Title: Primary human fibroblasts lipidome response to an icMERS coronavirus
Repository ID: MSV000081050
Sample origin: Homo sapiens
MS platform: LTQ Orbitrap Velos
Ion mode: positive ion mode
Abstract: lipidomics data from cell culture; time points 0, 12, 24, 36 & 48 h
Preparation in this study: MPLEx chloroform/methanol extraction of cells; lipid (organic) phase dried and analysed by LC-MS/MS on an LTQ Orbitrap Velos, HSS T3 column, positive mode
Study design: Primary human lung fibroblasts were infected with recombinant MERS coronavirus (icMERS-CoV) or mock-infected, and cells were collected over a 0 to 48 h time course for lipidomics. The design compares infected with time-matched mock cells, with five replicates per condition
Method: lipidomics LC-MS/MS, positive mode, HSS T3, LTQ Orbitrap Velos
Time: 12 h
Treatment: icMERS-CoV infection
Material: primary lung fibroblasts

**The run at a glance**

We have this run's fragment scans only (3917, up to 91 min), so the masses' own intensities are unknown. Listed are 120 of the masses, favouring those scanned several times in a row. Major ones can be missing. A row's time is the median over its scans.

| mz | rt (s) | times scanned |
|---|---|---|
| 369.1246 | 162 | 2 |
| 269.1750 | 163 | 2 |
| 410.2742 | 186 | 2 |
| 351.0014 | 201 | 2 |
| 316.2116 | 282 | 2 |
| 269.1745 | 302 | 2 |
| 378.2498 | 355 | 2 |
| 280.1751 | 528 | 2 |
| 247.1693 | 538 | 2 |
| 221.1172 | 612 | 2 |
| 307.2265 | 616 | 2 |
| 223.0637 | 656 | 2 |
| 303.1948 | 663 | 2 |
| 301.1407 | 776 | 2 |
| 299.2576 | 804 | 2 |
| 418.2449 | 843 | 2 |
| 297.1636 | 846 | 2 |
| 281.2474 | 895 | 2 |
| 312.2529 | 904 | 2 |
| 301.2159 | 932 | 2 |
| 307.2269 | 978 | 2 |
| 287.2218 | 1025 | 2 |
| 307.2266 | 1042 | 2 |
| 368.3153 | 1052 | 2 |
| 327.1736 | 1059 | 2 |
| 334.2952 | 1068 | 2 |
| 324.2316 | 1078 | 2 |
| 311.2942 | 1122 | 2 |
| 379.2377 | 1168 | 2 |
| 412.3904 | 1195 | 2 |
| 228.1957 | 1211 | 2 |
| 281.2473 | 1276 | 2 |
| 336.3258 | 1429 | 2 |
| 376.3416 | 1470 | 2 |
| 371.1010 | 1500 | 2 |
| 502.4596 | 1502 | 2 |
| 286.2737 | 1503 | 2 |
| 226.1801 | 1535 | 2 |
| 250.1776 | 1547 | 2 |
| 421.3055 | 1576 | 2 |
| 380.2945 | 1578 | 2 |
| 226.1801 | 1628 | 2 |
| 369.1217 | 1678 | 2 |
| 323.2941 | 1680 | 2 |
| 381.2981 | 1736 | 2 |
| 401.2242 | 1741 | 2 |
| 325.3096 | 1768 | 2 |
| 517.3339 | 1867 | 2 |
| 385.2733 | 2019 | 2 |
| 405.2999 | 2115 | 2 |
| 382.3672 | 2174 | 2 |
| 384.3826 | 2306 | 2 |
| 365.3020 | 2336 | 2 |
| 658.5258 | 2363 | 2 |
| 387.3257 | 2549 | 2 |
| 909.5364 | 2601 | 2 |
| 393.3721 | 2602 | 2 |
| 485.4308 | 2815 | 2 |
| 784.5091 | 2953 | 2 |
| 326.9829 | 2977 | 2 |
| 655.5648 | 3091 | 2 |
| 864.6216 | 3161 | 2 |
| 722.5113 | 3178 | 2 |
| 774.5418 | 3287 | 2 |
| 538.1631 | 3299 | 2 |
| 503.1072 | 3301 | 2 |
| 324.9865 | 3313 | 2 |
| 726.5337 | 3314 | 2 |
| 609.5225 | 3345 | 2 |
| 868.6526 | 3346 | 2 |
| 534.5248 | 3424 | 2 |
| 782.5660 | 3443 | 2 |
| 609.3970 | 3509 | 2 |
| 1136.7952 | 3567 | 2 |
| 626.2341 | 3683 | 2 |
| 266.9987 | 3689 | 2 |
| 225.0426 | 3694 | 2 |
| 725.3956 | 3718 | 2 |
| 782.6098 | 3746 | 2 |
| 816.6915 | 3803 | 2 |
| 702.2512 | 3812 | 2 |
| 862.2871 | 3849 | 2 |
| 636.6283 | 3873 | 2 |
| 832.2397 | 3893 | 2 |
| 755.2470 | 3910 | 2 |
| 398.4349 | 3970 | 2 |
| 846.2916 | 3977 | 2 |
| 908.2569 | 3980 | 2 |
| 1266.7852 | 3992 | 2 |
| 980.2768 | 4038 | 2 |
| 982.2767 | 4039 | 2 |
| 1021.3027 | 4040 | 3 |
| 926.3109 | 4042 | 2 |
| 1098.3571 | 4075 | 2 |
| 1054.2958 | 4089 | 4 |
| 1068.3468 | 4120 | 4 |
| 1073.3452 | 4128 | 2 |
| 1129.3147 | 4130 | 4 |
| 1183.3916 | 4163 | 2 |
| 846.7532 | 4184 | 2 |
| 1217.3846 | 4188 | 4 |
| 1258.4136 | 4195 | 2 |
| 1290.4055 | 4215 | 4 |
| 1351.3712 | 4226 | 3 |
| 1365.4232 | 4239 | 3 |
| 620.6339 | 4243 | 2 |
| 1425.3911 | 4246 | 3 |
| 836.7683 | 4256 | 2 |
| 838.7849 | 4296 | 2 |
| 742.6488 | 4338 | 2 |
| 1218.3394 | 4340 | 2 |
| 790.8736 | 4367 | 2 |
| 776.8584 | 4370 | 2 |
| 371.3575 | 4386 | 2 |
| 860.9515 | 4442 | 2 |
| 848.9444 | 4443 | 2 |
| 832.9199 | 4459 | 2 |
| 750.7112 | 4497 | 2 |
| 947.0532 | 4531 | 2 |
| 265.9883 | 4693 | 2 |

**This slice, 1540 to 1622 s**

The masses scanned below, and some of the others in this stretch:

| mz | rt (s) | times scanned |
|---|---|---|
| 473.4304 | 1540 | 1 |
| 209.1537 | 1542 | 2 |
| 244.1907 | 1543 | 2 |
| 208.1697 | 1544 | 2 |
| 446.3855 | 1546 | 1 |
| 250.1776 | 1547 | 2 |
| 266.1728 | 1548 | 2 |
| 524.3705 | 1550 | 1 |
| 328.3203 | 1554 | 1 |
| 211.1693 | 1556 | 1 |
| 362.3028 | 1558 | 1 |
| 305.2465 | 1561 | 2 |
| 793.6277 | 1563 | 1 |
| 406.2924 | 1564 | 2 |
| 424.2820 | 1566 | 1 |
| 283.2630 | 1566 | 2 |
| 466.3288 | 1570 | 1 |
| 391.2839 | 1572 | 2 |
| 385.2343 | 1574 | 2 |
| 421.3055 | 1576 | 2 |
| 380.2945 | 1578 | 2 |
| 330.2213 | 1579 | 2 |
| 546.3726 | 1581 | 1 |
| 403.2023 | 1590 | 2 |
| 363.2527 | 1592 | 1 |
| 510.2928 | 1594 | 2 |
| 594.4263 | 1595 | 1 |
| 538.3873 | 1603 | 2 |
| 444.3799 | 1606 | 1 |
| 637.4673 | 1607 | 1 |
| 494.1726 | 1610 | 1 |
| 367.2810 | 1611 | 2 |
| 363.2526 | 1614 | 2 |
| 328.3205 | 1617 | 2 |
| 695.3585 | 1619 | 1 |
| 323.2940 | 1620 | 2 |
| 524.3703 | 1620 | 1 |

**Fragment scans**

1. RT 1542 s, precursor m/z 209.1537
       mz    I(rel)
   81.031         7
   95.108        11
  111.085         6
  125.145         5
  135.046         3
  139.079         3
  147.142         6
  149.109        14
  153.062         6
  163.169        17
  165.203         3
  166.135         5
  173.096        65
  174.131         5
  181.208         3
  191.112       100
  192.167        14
Ion formula C13H21O2+; adduct and structure open. This scan alone may not settle the call. Much of the strong signal is not assigned to this ion.

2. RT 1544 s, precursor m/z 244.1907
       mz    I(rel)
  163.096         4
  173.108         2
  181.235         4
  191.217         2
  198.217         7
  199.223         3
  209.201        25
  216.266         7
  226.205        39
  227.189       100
Ion formula C13H26NO3+; adduct and structure open. This scan alone may not settle the call.

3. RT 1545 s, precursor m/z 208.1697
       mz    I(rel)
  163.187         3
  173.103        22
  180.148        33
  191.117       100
Ion formula C13H22NO+; adduct and structure open. This scan alone may not settle the call. Much of the strong signal is not assigned to this ion.

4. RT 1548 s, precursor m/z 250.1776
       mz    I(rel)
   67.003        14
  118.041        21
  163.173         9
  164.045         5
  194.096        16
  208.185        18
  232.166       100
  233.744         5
Ion formula C13H25NNaO2+; adduct and structure open. This ion alone may not settle the call.

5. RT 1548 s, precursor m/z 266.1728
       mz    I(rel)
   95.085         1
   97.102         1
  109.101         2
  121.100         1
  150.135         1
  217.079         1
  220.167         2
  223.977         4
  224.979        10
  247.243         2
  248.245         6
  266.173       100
Ion formula C13H25NNaO3+; adduct and structure open. This ion alone may not settle the call.

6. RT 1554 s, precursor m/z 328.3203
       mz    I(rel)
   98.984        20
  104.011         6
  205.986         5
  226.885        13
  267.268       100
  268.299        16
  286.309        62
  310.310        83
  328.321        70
C20H42NO2+; most likely C20H41NO2 as [M+H]+. No structure assigned. Estimated probability 0.92.
Annotated peaks: 267.268 = C18H35O+; 268.299 = C18H38N+; 286.309 = C18H40NO+; 310.310 = C20H40NO+; 328.321 = C20H42NO2+ (precursor)

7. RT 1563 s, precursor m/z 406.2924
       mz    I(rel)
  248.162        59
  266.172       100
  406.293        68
Tentative composition C22H41NNaO4+. Estimated probability 0.54.
Annotated peaks: 248.162 = C13H23NNaO2+; 266.172 = C13H25NNaO3+; 406.293 = C22H41NNaO4+ (precursor)

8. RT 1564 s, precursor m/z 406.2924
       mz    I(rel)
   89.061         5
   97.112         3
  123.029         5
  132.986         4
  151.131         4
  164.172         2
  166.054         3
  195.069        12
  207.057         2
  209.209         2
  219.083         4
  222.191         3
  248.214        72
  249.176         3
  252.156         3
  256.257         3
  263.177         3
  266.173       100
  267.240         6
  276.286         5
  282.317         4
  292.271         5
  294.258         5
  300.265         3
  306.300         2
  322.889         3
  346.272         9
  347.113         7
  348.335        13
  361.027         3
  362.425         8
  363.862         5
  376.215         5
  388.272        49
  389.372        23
Ion formula C22H41NNaO4+; adduct and structure open. This scan alone may not settle the call. Estimated probability 0.96.
Annotated peaks: 248.214 = C17H28O+•; 266.173 = C13H25NNaO3+; 346.272 = C20H37NNaO2+

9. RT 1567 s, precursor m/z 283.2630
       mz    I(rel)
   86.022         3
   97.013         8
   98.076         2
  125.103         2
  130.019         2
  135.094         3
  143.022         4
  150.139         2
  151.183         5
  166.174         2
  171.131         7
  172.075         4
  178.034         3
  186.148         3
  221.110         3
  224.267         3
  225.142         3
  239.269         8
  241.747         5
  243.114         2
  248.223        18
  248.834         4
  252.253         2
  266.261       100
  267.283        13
Tentative composition C18H35O2+. Estimated probability 0.84.

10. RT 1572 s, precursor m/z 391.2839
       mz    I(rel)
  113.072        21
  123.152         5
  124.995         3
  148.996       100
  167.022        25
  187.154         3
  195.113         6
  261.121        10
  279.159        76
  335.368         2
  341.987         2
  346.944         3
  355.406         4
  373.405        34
Tentative composition C24H39O4+. Much of the strong signal is not assigned to this ion.

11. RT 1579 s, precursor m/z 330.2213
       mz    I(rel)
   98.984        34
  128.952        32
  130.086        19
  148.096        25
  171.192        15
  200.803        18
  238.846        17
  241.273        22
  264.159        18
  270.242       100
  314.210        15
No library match. No confident formula. By mass alone: 130.086 C6H12NO2+.

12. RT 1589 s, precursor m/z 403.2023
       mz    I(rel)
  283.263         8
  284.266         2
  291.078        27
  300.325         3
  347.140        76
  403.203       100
Tentative composition C23H32O4P+. Estimated probability 0.67.
Annotated peaks: 291.078 = C15H16O4P+; 347.140 = C19H24O4P+; 403.203 = C23H32O4P+ (precursor)
Ranked candidates for C23H31O4P [M+H]+: Cc1cc2c(c(C(C)(C)C)c1)OP(=O)(O)Oc1c(cc(C)cc1C(C)(C)C)C2 (40%); other (60%)

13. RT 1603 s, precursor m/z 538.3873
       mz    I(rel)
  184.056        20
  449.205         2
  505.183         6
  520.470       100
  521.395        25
Ion formula C27H57NO7P+; adduct and structure open. This scan alone may not settle the call. Much of the strong signal is not assigned to this ion.

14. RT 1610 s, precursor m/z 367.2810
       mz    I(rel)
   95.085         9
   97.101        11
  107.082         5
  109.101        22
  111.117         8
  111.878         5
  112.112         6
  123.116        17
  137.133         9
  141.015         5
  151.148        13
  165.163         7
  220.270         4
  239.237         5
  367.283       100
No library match. No confident formula. By mass alone: 151.148 C11H19+, 137.133 C10H17+, 123.116 C9H15+, 112.112 C7H14N+, 111.117 C8H15+, 109.101 C8H13+, 97.101 C7H13+, 95.085 C7H11+.

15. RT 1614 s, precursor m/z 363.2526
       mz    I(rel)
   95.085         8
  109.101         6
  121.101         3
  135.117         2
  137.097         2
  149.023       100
[M+H]+ of C22H34O4; a weak lead is Diheptyl phthalate, CCCCCCCOC(=O)c1ccccc1C(=O)OCCCCCCC or something close to it. Estimated probability 0.54.
Annotated peaks: 95.085 = C7H11+; 109.101 = C8H13+; 149.023 = C8H5O3+

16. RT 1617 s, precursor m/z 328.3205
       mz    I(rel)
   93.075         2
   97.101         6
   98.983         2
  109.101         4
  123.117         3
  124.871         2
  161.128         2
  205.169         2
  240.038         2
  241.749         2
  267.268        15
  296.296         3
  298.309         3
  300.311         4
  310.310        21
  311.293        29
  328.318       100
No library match. Formula candidates: C20H42NO2+, score 0.96. The first would be C20H41NO2 as [M+H]+. Assuming C20H42NO2+: peaks explained: 311.293 C20H39O2+, 310.310 C20H40NO+, 267.268 C18H35O+, 123.117 C9H15+, 109.101 C8H13+, 97.101 C7H13+. Precursor loses NH3 to 311.293, H2O to 310.310.

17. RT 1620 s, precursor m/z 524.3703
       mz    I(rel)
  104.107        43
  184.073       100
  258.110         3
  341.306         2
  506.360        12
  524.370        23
Lipid: LPC 18:0 (C26H54NO7P, [M+H]+).
Annotated peaks: 104.107 = C5H14NO+; 184.073 = C5H15NO4P+; 506.360 = C26H53NO6P+; 524.370 = C26H55NO7P+ (precursor)

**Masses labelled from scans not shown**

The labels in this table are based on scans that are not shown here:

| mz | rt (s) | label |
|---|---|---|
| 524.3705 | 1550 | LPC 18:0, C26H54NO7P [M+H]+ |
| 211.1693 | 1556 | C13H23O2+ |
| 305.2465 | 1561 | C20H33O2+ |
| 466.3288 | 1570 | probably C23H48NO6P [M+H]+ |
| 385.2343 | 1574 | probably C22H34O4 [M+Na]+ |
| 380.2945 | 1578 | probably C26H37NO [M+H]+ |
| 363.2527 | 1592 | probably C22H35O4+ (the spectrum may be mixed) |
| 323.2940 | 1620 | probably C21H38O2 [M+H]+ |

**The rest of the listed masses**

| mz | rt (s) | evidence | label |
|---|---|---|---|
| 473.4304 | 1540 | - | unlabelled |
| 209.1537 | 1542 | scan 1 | probably C13H21O2+ (the spectrum may be mixed) |
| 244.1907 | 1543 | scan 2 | probably C13H26NO3+ |
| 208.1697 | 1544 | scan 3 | probably C13H22NO+ (the spectrum may be mixed) |
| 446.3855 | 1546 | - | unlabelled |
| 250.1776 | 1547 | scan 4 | probably C13H25NNaO2+ |
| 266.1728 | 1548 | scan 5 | probably C13H25NNaO3+ |
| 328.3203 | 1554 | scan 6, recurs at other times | probably C20H41NO2 [M+H]+ (perhaps background, or a peak's tail) |
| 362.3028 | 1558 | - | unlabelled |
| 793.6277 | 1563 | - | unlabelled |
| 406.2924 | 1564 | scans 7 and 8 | tentatively C22H41NNaO4+ |
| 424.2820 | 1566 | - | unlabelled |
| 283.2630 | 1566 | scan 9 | tentatively C18H35O2+ |
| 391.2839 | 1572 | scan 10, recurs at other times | tentatively C24H39O4+ (the spectrum may be mixed) (perhaps background, or a peak's tail) |
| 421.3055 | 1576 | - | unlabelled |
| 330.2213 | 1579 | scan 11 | unlabelled |
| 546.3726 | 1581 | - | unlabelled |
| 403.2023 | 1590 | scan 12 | tentatively C23H32O4P+ |
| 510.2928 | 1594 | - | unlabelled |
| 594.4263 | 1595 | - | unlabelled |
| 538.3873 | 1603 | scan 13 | probably C27H57NO7P+ (the spectrum may be mixed) |
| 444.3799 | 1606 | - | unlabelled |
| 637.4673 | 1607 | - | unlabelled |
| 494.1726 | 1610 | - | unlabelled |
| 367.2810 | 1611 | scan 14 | unlabelled |
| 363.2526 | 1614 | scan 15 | tentatively Diheptyl phthalate or an isomer, C22H34O4 [M+H]+, usually a lab contaminant |
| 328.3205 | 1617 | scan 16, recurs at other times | unlabelled (perhaps background, or a peak's tail) |
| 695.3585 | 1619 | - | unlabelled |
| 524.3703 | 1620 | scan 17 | LPC 18:0, C26H54NO7P [M+H]+ |